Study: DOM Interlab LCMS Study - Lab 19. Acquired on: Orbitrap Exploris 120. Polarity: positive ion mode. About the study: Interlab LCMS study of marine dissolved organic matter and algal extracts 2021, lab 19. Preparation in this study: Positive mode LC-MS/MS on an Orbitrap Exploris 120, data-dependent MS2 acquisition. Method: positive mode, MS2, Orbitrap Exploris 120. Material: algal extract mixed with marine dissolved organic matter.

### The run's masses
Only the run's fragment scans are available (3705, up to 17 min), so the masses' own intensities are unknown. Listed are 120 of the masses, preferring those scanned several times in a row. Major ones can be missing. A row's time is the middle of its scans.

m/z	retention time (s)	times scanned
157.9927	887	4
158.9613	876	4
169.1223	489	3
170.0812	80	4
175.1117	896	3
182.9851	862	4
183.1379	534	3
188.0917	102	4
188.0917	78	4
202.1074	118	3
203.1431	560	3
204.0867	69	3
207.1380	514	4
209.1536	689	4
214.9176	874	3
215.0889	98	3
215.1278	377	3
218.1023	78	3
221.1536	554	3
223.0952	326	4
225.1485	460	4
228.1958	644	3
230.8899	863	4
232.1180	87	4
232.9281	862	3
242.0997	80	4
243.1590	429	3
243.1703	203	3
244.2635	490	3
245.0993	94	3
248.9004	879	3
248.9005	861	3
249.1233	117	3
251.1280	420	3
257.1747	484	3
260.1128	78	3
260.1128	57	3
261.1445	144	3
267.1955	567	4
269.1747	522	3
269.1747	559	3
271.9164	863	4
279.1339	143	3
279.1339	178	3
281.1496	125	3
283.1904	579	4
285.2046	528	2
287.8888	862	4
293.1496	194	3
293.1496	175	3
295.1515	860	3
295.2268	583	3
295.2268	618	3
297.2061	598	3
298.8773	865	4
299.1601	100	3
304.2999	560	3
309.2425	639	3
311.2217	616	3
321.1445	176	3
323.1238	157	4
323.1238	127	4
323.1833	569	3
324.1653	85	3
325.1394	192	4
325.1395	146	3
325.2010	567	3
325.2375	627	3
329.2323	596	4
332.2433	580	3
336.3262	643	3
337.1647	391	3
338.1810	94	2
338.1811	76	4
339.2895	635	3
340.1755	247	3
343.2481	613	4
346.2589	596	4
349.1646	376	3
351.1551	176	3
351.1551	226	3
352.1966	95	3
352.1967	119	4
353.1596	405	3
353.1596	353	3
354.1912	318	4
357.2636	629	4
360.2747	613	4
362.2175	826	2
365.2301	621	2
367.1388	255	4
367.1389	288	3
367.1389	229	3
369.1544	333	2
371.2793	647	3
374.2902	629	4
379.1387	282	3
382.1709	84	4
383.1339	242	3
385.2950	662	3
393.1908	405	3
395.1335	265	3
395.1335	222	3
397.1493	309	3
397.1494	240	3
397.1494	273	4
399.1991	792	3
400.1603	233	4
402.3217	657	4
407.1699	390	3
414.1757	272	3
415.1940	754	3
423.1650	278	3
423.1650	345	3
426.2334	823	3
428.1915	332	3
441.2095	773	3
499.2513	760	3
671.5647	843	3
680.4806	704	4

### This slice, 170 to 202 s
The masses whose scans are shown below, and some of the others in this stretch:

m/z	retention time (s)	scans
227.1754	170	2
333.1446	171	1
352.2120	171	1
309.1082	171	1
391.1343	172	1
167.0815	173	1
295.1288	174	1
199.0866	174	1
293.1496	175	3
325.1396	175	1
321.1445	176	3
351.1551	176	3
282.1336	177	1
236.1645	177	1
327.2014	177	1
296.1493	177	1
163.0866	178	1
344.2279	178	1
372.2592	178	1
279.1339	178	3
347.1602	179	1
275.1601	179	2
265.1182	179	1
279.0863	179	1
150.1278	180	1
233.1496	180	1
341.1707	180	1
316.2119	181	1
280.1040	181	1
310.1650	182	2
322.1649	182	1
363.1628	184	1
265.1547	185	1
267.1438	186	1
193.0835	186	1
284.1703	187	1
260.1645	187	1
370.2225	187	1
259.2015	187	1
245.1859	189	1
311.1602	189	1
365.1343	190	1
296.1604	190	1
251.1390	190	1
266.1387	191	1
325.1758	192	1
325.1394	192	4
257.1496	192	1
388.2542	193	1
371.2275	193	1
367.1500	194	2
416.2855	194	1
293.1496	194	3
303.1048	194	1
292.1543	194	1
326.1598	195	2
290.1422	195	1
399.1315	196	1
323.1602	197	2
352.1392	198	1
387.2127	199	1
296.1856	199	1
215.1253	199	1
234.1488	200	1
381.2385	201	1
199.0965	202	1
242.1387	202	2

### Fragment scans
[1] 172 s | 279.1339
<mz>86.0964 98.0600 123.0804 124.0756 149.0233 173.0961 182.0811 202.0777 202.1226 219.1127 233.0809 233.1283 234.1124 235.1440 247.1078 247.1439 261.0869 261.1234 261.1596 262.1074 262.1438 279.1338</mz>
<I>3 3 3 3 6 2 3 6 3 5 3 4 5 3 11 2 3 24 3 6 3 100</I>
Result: Best ion formula, uncertain: C14H19N2O4+. Estimated probability 0.86.
Assigned peaks:
  279.1338 = precursor
  262.1074 = C14H16NO4+ (loss of NH3)
  261.1234 = C14H17N2O3+ (loss of H2O)
  247.1078 = C13H15N2O3+ (loss of CH4O)
  235.1440 = C13H19N2O2+ (loss of CO2)
  234.1124 = C13H16NO3+ (loss of CH3NO)
  233.1283 = C13H17N2O2+ (loss of CH2O2)
  233.0809 = C13H13O4+ (loss of CH6N2)
  219.1127 = C12H15N2O2+ (loss of C2H4O2)
  202.1226 = C13H16NO+ (loss of CH3NO3)
  182.0811 = C9H12NO3+ (loss of C5H7NO)
  173.0961 = C12H13O+
  149.0233 = C8H5O3+
  124.0756 = C7H10NO+
  98.0600 = C5H8NO+
  86.0964 = C5H12N+

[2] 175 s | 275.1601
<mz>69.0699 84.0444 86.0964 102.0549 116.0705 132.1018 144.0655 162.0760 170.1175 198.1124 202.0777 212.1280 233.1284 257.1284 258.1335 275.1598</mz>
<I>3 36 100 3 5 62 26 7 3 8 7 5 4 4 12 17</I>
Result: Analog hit: gamma-Glutamylleucine | CC(C)CC(N=C(O)CCC(N)C(=O)O)C(=O)O | [M+H]+ | delta +14.0157 | +CH2. Likely C12H22N2O5, observed as [M+H]+. Most simply one more CH2 (methylated form or homolog), position undetermined. The scaffold is a hypothesis.
Assigned peaks:
  275.1598 = precursor
  258.1335 = C12H20NO5+ (loss of NH3)
  212.1280 = C11H18NO3+ (loss of CH5NO2)
  198.1124 = C10H16NO3+ (loss of C2H7NO2)
  170.1175 = C9H16NO2+
  144.0655 = C6H10NO3+
  132.1018 = C6H14NO2+
  116.0705 = C5H10NO2+
  102.0549 = C4H8NO2+
  86.0964 = C5H12N+
  84.0444 = C4H6NO+

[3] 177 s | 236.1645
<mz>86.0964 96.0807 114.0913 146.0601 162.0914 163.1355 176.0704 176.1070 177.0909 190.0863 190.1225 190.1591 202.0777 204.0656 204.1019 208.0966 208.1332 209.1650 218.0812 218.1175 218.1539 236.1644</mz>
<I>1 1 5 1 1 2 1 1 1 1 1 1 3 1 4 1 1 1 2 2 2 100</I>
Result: Likely formula C14H21NO2 ([M+H]+, ion C14H22NO2+).

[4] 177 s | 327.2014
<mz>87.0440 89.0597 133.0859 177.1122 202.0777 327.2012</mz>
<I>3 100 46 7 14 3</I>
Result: C14H30O8, seen as [M+H]+; assigned to heptaethylene glycol, OCCOCCOCCOCCOCCOCCOCCO. Estimated probability 0.97. Class: Organooxygen compounds.
Chance of each structure for C14H30O8 [M+H]+:
  97% heptaethylene glycol, OCCOCCOCCOCCOCCOCCOCCO
  3% other
Assigned peaks:
  327.2012 = precursor
  177.1122 = C8H17O4+ from *CCOCCOCCOCCO
  133.0859 = C6H13O3+ from *CCOCCOCCO
  89.0597 = C4H9O2+ from *CCOCCO

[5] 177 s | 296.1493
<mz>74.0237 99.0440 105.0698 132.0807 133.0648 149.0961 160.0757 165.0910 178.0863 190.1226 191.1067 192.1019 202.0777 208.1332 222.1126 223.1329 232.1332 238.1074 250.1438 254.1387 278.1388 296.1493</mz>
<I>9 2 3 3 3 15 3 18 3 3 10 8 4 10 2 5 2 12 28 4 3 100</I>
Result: Likely formula C15H21NO5 ([M+H]+, ion C15H22NO5+). Estimated probability 0.88.
Assigned peaks:
  296.1493 = precursor
  278.1388 = C15H20NO4+ (loss of H2O)
  254.1387 = C13H20NO4+ (loss of C2H2O)
  250.1438 = C14H20NO3+ (loss of CH2O2)
  238.1074 = C12H16NO4+ (loss of C3H6O)
  232.1332 = C14H18NO2+ (loss of CH2O2 + H2O)
  223.1329 = C13H19O3+ (loss of C2H3NO2)
  222.1126 = C12H16NO3+ (loss of C3H6O2)
  208.1332 = C12H18NO2+ (loss of C3H4O3)
  192.1019 = C11H14NO2+
  191.1067 = C12H15O2+
  190.1226 = C12H16NO+
  178.0863 = C10H12NO2+
  165.0910 = C10H13O2+
  160.0757 = C10H10NO+
  149.0961 = C10H13O+
  133.0648 = C9H9O+
  132.0807 = C9H10N+
  105.0698 = C8H9+
  99.0440 = C5H7O2+
  74.0237 = C2H4NO2+

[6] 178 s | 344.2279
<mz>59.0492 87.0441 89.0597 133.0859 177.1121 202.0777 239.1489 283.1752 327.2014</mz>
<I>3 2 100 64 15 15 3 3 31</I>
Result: Comes out with scan 4, and together they fit one molecule, C14H30O8, as [M+H]+ there and [M+NH4]+ here. C14H30O8, seen as [M+NH4]+; assigned to heptaethylene glycol, OCCOCCOCCOCCOCCOCCOCCO. Estimated probability 0.95. Class: Organooxygen compounds.
Chance of each structure for C14H30O8 [M+NH4]+:
  95% heptaethylene glycol, OCCOCCOCCOCCOCCOCCOCCO
  5% other
Assigned peaks:
  327.2014 = C14H31O8+ (loss of NH3)
  177.1121 = C8H17O4+ from *CCOCCOCCOCCO
  133.0859 = C6H13O3+ from *CCOCCOCCO
  89.0597 = C4H9O2+ from *CCOCCO

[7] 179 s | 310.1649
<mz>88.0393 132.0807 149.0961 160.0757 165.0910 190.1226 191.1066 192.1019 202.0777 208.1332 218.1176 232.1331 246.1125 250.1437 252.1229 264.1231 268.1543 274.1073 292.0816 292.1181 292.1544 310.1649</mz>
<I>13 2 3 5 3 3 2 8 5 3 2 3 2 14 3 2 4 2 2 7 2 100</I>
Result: Ion formula C16H24NO5+; adduct and structure open. Estimated probability 1.00.
Assigned peaks:
  310.1649 = precursor
  292.1544 = C16H22NO4+ (loss of H2O)
  268.1543 = C14H22NO4+ (loss of C2H2O)
  264.1231 = C14H18NO4+ (loss of C2H6O)
  252.1229 = C13H18NO4+ (loss of C3H6O)
  250.1437 = C14H20NO3+ (loss of C2H4O2)
  246.1125 = C14H16NO3+
  232.1331 = C14H18NO2+ (loss of C2H6O3)
  218.1176 = C13H16NO2+ (loss of C3H8O3)
  208.1332 = C12H18NO2+
  192.1019 = C11H14NO2+
  191.1066 = C12H15O2+
  190.1226 = C12H16NO+
  165.0910 = C10H13O2+
  160.0757 = C10H10NO+
  149.0961 = C10H13O+
  132.0807 = C9H10N+
  88.0393 = C3H6NO2+

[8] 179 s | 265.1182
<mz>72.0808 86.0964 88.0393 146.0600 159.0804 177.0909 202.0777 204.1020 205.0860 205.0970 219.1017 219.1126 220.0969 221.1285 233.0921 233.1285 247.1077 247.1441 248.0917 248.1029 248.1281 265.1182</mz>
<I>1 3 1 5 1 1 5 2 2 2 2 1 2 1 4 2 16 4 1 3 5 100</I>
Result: Ion formula C13H17N2O4+; adduct and structure open. Estimated probability 0.99.
Assigned peaks:
  265.1182 = precursor
  248.0917 = C13H14NO4+ (loss of NH3)
  247.1077 = C13H15N2O3+ (loss of H2O)
  233.0921 = C12H13N2O3+ (loss of CH4O)
  221.1285 = C12H17N2O2+ (loss of CO2)
  220.0969 = C12H14NO3+ (loss of CH3NO)
  219.1126 = C12H15N2O2+ (loss of CH2O2)
  205.0970 = C11H13N2O2+ (loss of C2H4O2)
  205.0860 = C12H13O3+ (loss of CH4N2O)
  204.1020 = C12H14NO2+ (loss of CH3NO2)
  177.0909 = C11H13O2+ (loss of C2H4N2O2)
  159.0804 = C11H11O+
  146.0600 = C9H8NO+
  88.0393 = C3H6NO2+
  86.0964 = C5H12N+
  72.0808 = C4H10N+

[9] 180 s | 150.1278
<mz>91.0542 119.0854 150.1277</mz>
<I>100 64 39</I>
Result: Ion formula C10H16N+; adduct and structure open. Estimated probability 1.00. Class: Benzene and substituted derivatives.
Assigned peaks:
  150.1277 = precursor
  119.0854 = C9H11+ (loss of CH5N)
  91.0542 = C7H7+ (loss of C3H9N)

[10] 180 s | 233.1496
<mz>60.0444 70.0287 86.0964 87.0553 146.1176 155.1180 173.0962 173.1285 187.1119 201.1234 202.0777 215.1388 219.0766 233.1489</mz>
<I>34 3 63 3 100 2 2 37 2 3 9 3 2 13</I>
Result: Ion formula C10H21N2O4+; adduct and structure open. Estimated probability 1.00. Class: Carboxylic acids and derivatives.
Assigned peaks:
  233.1489 = precursor
  173.1285 = C8H17N2O2+ (loss of C2H4O2)
  146.1176 = C7H16NO2+ (loss of C3H5NO2)
  86.0964 = C5H12N+
  60.0444 = C2H6NO+

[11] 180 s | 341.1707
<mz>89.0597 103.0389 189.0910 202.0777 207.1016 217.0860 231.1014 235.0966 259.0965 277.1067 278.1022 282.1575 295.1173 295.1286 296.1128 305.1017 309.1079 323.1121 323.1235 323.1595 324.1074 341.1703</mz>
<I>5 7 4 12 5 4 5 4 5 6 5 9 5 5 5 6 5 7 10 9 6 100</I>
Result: Best ion formula, uncertain: C16H25N2O6+. This ion alone may not settle the call. Estimated probability 0.76.
Assigned peaks:
  341.1703 = precursor
  323.1595 = C16H23N2O5+ (loss of H2O)
  296.1128 = C14H18NO6+ (loss of C2H7N)
  295.1286 = C14H19N2O5+ (loss of C2H6O)
  295.1173 = C15H19O6+ (loss of CH6N2)
  282.1575 = C14H22N2O4+•
  278.1022 = C14H16NO5+
  277.1067 = C15H17O5+
  259.0965 = C15H15O4+
  235.0966 = C13H15O4+
  231.1014 = C14H15O3+
  217.0860 = C13H13O3+
  207.1016 = C12H15O3+
  189.0910 = C12H13O2+
  103.0389 = C4H7O3+
  89.0597 = C4H9O2+

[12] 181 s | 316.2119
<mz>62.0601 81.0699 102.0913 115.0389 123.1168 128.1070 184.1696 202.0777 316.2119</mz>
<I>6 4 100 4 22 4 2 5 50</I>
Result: Likely formula C16H29NO5 ([M+H]+, ion C16H30NO5+). Estimated probability 0.90. Class: Fatty Acyls.
Chance of each structure for C16H29NO5 [M+H]+:
  11% COC(=O)CCC(=O)OCCN1C(C)(C)CC(O)CC1(C)C
  3% CC1(C)CC(OC(=O)CCCC(=O)O)CC(C)(C)N1CCO (in silico)
  3% COC(=O)CCC(=O)OC1CC(C)(C)N(CCO)C(C)(C)C1 (in silico)
  83% other
Assigned peaks:
  316.2119 = precursor
  123.1168 = C9H15+
  115.0389 = C5H7O3+
  102.0913 = C5H12NO+
  81.0699 = C6H9+
  62.0601 = C2H8NO+

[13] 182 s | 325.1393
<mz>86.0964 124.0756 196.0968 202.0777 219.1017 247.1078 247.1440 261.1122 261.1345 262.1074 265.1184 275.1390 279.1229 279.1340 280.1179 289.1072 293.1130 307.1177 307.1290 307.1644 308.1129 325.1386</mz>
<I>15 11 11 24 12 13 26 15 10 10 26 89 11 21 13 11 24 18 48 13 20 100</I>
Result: Ion formula C15H21N2O6+; adduct and structure open. Estimated probability 0.99.
Assigned peaks:
  325.1386 = precursor
  308.1129 = C15H18NO6+ (loss of NH3)
  307.1290 = C15H19N2O5+ (loss of H2O)
  293.1130 = C14H17N2O5+ (loss of CH4O)
  280.1179 = C14H18NO5+ (loss of CH3NO)
  279.1340 = C14H19N2O4+ (loss of CH2O2)
  265.1184 = C13H17N2O4+ (loss of C2H4O2)
  262.1074 = C14H16NO4+ (loss of CH5NO2)
  247.1440 = C14H19N2O2+ (loss of CH2O4)
  247.1078 = C13H15N2O3+ (loss of C2H6O3)
  219.1017 = C13H15O3+
  196.0968 = C10H14NO3+
  124.0756 = C7H10NO+
  86.0964 = C5H12N+

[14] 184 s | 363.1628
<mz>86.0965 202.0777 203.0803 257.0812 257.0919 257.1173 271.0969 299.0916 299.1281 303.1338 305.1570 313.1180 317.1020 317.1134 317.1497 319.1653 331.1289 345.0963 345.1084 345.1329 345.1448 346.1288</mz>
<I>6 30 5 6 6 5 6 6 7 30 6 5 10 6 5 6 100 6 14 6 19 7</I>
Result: Probably not a sample metabolite as such: calcium adduct ion, CaC14H31N2O4S+. Estimated probability 0.62.

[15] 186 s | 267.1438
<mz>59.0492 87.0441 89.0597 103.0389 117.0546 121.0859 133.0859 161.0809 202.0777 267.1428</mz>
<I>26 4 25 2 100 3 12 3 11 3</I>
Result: Likely formula C11H22O7 ([M+H]+, ion C11H23O7+). Estimated probability 0.96. Class: Carboxylic acids and derivatives.
Chance of each structure for C11H22O7 [M+H]+:
  22% COC(=O)COCCOCCOCCOCCO
  78% other
Assigned peaks:
  267.1428 = precursor
  133.0859 = C6H13O3+
  117.0546 = C5H9O3+
  89.0597 = C4H9O2+
  59.0492 = C3H7O+

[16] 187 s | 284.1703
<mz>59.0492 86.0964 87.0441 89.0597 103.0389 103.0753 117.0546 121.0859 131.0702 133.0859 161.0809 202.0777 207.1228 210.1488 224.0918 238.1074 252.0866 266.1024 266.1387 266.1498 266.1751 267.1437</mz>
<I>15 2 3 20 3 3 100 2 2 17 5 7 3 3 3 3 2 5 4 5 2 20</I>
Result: Appears at about the same time as scan 15, and together they fit one molecule, C11H22O7, as [M+H]+ there and [M+NH4]+ here. Tentatively COC(=O)COCCOCCOCCOCCO (C11H22O7, [M+NH4]+). Estimated probability 0.66.
Chance of each structure for C11H22O7 [M+NH4]+:
  66% COC(=O)COCCOCCOCCOCCO
  34% other
Assigned peaks:
  267.1437 = C11H23O7+ (loss of NH3)
  133.0859 = C6H13O3+
  117.0546 = C5H9O3+
  89.0597 = C4H9O2+
  59.0492 = C3H7O+

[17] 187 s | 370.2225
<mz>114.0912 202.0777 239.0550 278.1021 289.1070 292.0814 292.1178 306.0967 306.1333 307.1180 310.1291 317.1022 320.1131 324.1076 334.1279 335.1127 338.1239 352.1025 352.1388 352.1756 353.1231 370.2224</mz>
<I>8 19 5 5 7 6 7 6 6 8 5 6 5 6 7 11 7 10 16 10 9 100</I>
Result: Best ion formula, uncertain: C19H32NO6+. The call may need more than this one scan.

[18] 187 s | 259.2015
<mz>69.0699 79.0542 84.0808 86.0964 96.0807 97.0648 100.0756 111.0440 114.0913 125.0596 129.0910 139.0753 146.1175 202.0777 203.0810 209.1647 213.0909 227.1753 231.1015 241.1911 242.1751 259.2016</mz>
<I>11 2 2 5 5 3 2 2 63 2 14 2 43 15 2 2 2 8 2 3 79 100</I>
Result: Likely formula C13H26N2O3 ([M+H]+, ion C13H27N2O3+). Estimated probability 0.97. Class: Fatty Acyls.
Chance of each structure for C13H26N2O3 [M+H]+:
  14% methyl 6-(6-aminohexanoylamino)hexanoate, COC(=O)CCCCCNC(=O)CCCCCN (in silico)
  86% other
Assigned peaks:
  259.2016 = precursor
  242.1751 = C13H24NO3+ (loss of NH3)
  241.1911 = C13H25N2O2+ (loss of H2O)
  227.1753 = C12H23N2O2+ (loss of CH4O)
  146.1175 = C7H16NO2+
  129.0910 = C7H13O2+
  114.0913 = C6H12NO+
  97.0648 = C6H9O+
  96.0807 = C6H10N+
  86.0964 = C5H12N+
  69.0699 = C5H9+

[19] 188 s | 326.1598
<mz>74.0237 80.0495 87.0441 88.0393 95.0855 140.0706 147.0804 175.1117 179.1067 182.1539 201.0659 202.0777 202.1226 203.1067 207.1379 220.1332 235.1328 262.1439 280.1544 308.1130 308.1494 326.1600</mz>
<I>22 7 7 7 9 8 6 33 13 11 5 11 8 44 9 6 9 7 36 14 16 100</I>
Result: Likely formula C16H23NO6 ([M+H]+, ion C16H24NO6+). Estimated probability 0.94. Class: Carboxylic acids and derivatives.
Assigned peaks:
  326.1600 = precursor
  308.1494 = C16H22NO5+ (loss of H2O)
  280.1544 = C15H22NO4+ (loss of CH2O2)
  262.1439 = C15H20NO3+ (loss of CH2O2 + H2O)
  235.1328 = C14H19O3+ (loss of C2H5NO3)
  220.1332 = C13H18NO2+
  207.1379 = C13H19O2+
  203.1067 = C13H15O2+
  202.1226 = C13H16NO+
  182.1539 = C11H20NO+
  179.1067 = C11H15O2+
  175.1117 = C12H15O+
  147.0804 = C10H11O+
  140.0706 = C7H10NO2+
  95.0855 = C7H11+
  88.0393 = C3H6NO2+
  87.0441 = C4H7O2+
  80.0495 = C5H6N+
  74.0237 = C2H4NO2+

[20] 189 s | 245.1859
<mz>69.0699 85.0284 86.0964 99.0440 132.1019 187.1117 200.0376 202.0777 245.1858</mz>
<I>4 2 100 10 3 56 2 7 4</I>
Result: Likely formula C12H24N2O3 ([M+H]+, ion C12H25N2O3+). Estimated probability 0.99. Class: Carboxylic acids and derivatives.
Assigned peaks:
  245.1858 = precursor
  99.0440 = C5H7O2+
  86.0964 = C5H12N+
  69.0699 = C5H9+

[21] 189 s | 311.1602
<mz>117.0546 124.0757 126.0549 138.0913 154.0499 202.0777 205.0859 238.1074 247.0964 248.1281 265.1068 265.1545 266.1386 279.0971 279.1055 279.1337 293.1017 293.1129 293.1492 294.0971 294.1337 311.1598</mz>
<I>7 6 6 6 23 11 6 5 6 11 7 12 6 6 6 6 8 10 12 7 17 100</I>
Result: Ion formula C15H23N2O5+; adduct and structure open. Estimated probability 0.97.
Assigned peaks:
  311.1598 = precursor
  294.1337 = C15H20NO5+ (loss of NH3)
  293.1492 = C15H21N2O4+ (loss of H2O)
  279.1337 = C14H19N2O4+ (loss of CH4O)
  266.1386 = C14H20NO4+ (loss of CH3NO)
  265.1545 = C14H21N2O3+ (loss of CH2O2)
  265.1068 = C14H17O5+ (loss of CH6N2)
  248.1281 = C14H18NO3+ (loss of CH5NO2)
  247.0964 = C14H15O4+
  238.1074 = C12H16NO4+ (loss of C3H7NO)
  205.0859 = C12H13O3+
  154.0499 = C7H8NO3+
  138.0913 = C8H12NO+
  126.0549 = C6H8NO2+
  124.0757 = C7H10NO+
  117.0546 = C5H9O3+

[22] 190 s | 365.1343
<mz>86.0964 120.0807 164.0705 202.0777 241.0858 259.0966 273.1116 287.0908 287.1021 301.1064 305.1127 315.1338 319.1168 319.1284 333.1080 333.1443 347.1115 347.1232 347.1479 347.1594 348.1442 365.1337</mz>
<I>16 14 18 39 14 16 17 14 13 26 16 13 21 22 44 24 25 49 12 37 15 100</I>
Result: Ion C17H21N2O7+; neutral C17H20N2O7, RDBE 9; structure open.
Assigned peaks:
  365.1337 = precursor
  347.1232 = C17H19N2O6+ (loss of H2O)
  333.1080 = C16H17N2O6+ (loss of CH4O)
  319.1284 = C16H19N2O5+ (loss of CH2O2)
  305.1127 = C15H17N2O5+ (loss of C2H4O2)
  287.1021 = C15H15N2O4+ (loss of C2H6O3)
  287.0908 = C16H15O5+ (loss of CH6N2O2)
  273.1116 = C16H17O4+ (loss of CH4N2O3)
  259.0966 = C15H15O4+
  241.0858 = C15H13O3+
  164.0705 = C9H10NO2+
  120.0807 = C8H10N+
  86.0964 = C5H12N+

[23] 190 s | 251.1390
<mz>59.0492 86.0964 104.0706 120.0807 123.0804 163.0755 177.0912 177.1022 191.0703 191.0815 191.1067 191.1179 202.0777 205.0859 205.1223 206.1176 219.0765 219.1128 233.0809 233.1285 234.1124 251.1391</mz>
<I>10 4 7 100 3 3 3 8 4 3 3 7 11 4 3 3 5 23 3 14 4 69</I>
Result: Ion formula C13H19N2O3+; adduct and structure open. Estimated probability 1.00.
Assigned peaks:
  251.1391 = precursor
  234.1124 = C13H16NO3+ (loss of NH3)
  233.1285 = C13H17N2O2+ (loss of H2O)
  219.1128 = C12H15N2O2+ (loss of CH4O)
  191.1179 = C11H15N2O+ (loss of C2H4O2)
  191.0703 = C11H11O3+ (loss of C2H8N2)
  177.1022 = C10H13N2O+ (loss of C3H6O2)
  120.0807 = C8H10N+
  104.0706 = C4H10NO2+
  86.0964 = C5H12N+
  59.0492 = C3H7O+

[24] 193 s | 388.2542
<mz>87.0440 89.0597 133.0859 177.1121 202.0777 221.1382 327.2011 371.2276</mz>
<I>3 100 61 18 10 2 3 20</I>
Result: C16H34O9, seen as [M+NH4]+; assigned to Octaethylene glycol, OCCOCCOCCOCCOCCOCCOCCOCCO. Estimated probability 0.90. Class: Organooxygen compounds.
Chance of each structure for C16H34O9 [M+NH4]+:
  90% Octaethylene glycol, OCCOCCOCCOCCOCCOCCOCCOCCO
  10% other
Assigned peaks:
  371.2276 = C16H35O9+ (loss of NH3)
  177.1121 = C8H17O4+ from *CCOCCOCCOCCO
  133.0859 = C6H13O3+ from *CCOCCOCCO
  89.0597 = C4H9O2+ from *CCOCCO

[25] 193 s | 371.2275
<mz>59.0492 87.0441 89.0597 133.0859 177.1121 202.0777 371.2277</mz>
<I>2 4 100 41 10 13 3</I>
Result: Comes out with scan 24, and the two masses fit one molecule, C16H34O9, as [M+NH4]+ there and [M+H]+ here. C16H34O9, seen as [M+H]+; assigned to Octaethylene glycol, OCCOCCOCCOCCOCCOCCOCCOCCO. Estimated probability 0.91. Class: Organooxygen compounds.
Chance of each structure for C16H34O9 [M+H]+:
  91% Octaethylene glycol, OCCOCCOCCOCCOCCOCCOCCOCCO
  9% other
Assigned peaks:
  371.2277 = precursor
  177.1121 = C8H17O4+ from *CCOCCOCCOCCO
  133.0859 = C6H13O3+ from *CCOCCOCCO
  89.0597 = C4H9O2+ from *CCOCCO
  87.0441 = C4H7O2+

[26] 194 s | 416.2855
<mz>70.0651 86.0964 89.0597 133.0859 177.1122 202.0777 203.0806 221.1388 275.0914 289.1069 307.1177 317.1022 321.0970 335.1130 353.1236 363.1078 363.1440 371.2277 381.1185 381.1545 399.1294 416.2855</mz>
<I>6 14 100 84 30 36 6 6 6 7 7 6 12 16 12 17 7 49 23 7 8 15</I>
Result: Likely formula C18H38O9 ([M+NH4]+, ion C18H42NO9+). Estimated probability 0.92. Class: Organooxygen compounds.
Assigned peaks:
  416.2855 = precursor
  371.2277 = C16H35O9+ (loss of C2H7N)
  221.1388 = C10H21O5+
  177.1122 = C8H17O4+
  133.0859 = C6H13O3+
  89.0597 = C4H9O2+

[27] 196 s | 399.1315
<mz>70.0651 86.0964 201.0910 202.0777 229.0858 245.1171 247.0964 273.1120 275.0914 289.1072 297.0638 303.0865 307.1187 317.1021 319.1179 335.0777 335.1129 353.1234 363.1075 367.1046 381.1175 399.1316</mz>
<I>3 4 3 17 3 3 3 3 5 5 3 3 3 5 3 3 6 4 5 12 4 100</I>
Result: Mass differences fit CH4O to 367.1046. Fragments with one fitting formula: 86.0964 C5H12N+, 70.0651 C4H8N+. Formula candidates: C18H24ClN2O6+ 0.49; C22H20N2NaO4+ 0.19.

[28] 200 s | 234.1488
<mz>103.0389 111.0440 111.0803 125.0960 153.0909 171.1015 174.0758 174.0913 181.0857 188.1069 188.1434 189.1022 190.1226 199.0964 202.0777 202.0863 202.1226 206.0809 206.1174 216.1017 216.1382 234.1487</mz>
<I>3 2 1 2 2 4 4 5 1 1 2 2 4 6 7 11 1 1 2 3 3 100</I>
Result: Best ion formula, uncertain: C14H20NO2+. The call may need more than this one scan.

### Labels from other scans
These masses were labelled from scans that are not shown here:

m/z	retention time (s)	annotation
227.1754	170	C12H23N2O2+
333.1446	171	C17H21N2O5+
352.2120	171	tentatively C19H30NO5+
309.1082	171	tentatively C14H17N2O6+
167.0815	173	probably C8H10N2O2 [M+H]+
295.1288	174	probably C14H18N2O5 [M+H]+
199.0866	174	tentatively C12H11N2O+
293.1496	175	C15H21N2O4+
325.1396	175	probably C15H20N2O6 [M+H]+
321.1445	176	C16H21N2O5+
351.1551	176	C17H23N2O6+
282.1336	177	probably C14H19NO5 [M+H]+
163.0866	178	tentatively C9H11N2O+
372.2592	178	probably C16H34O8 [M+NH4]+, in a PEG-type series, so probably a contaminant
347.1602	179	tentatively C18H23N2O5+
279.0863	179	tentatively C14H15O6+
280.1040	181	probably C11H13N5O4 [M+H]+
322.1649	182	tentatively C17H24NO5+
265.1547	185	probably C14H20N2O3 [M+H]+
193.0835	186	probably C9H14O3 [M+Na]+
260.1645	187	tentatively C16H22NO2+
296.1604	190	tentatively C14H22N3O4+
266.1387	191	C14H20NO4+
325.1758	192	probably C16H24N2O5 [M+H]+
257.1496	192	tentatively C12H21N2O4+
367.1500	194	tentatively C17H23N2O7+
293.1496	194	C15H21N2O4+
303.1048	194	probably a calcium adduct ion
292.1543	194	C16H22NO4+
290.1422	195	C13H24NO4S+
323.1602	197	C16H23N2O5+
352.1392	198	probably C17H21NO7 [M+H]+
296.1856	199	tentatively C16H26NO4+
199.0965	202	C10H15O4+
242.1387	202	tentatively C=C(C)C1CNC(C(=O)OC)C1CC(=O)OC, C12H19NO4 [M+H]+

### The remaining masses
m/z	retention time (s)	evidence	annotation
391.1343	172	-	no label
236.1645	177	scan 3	probably C14H21NO2 [M+H]+
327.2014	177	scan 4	heptaethylene glycol, C14H30O8 [M+H]+, usually a lab contaminant
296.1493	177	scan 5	probably C15H21NO5 [M+H]+
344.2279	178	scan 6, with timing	probably [M+NH4]+ of the molecule that gives 327.2014 (heptaethylene glycol), usually a lab contaminant
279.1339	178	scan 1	tentatively C14H19N2O4+
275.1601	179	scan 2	probably C12H22N2O5 [M+H]+
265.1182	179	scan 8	C13H17N2O4+
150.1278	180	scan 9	C10H16N+
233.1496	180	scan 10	C10H21N2O4+
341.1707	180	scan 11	tentatively C16H25N2O6+
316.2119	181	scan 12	probably C16H29NO5 [M+H]+
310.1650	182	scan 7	C16H24NO5+
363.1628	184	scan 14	probably a calcium adduct ion
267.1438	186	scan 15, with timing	probably [M+H]+ of the molecule that gives 284.1703 (tentatively COC(=O)COCCOCCOCCOCCO), usually a lab contaminant
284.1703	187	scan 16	tentatively COC(=O)COCCOCCOCCOCCO, C11H22O7 [M+NH4]+, usually a lab contaminant
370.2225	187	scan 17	tentatively C19H32NO6+
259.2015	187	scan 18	probably C13H26N2O3 [M+H]+
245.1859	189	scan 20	probably C12H24N2O3 [M+H]+
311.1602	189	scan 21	C15H23N2O5+
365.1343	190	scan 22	C17H21N2O7+
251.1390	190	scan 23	C13H19N2O3+
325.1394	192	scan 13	C15H21N2O6+
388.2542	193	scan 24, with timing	probably [M+NH4]+ of the molecule that gives 371.2275 (Octaethylene glycol), usually a lab contaminant
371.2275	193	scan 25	Octaethylene glycol, C16H34O9 [M+H]+, usually a lab contaminant
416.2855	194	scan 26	probably C18H38O9 [M+NH4]+, in a PEG-type series, so probably a contaminant
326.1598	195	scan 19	probably C16H23NO6 [M+H]+
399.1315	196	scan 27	no label
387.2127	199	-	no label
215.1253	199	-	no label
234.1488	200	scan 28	tentatively C14H20NO2+
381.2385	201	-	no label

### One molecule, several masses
- At 177 s, 2 masses probably come from one molecule, heptaethylene glycol (C14H30O8), usually a lab contaminant: 327.2014 [M+H]+ and 344.2279 [M+NH4]+.
- At 187 s, 2 masses probably come from one molecule, tentatively COC(=O)COCCOCCOCCOCCO (C11H22O7), usually a lab contaminant: 284.1703 [M+NH4]+ and 267.1438 [M+H]+.
- At 193 s, 2 masses probably come from one molecule, Octaethylene glycol (C16H34O9), usually a lab contaminant: 371.2275 [M+H]+ and 388.2542 [M+NH4]+.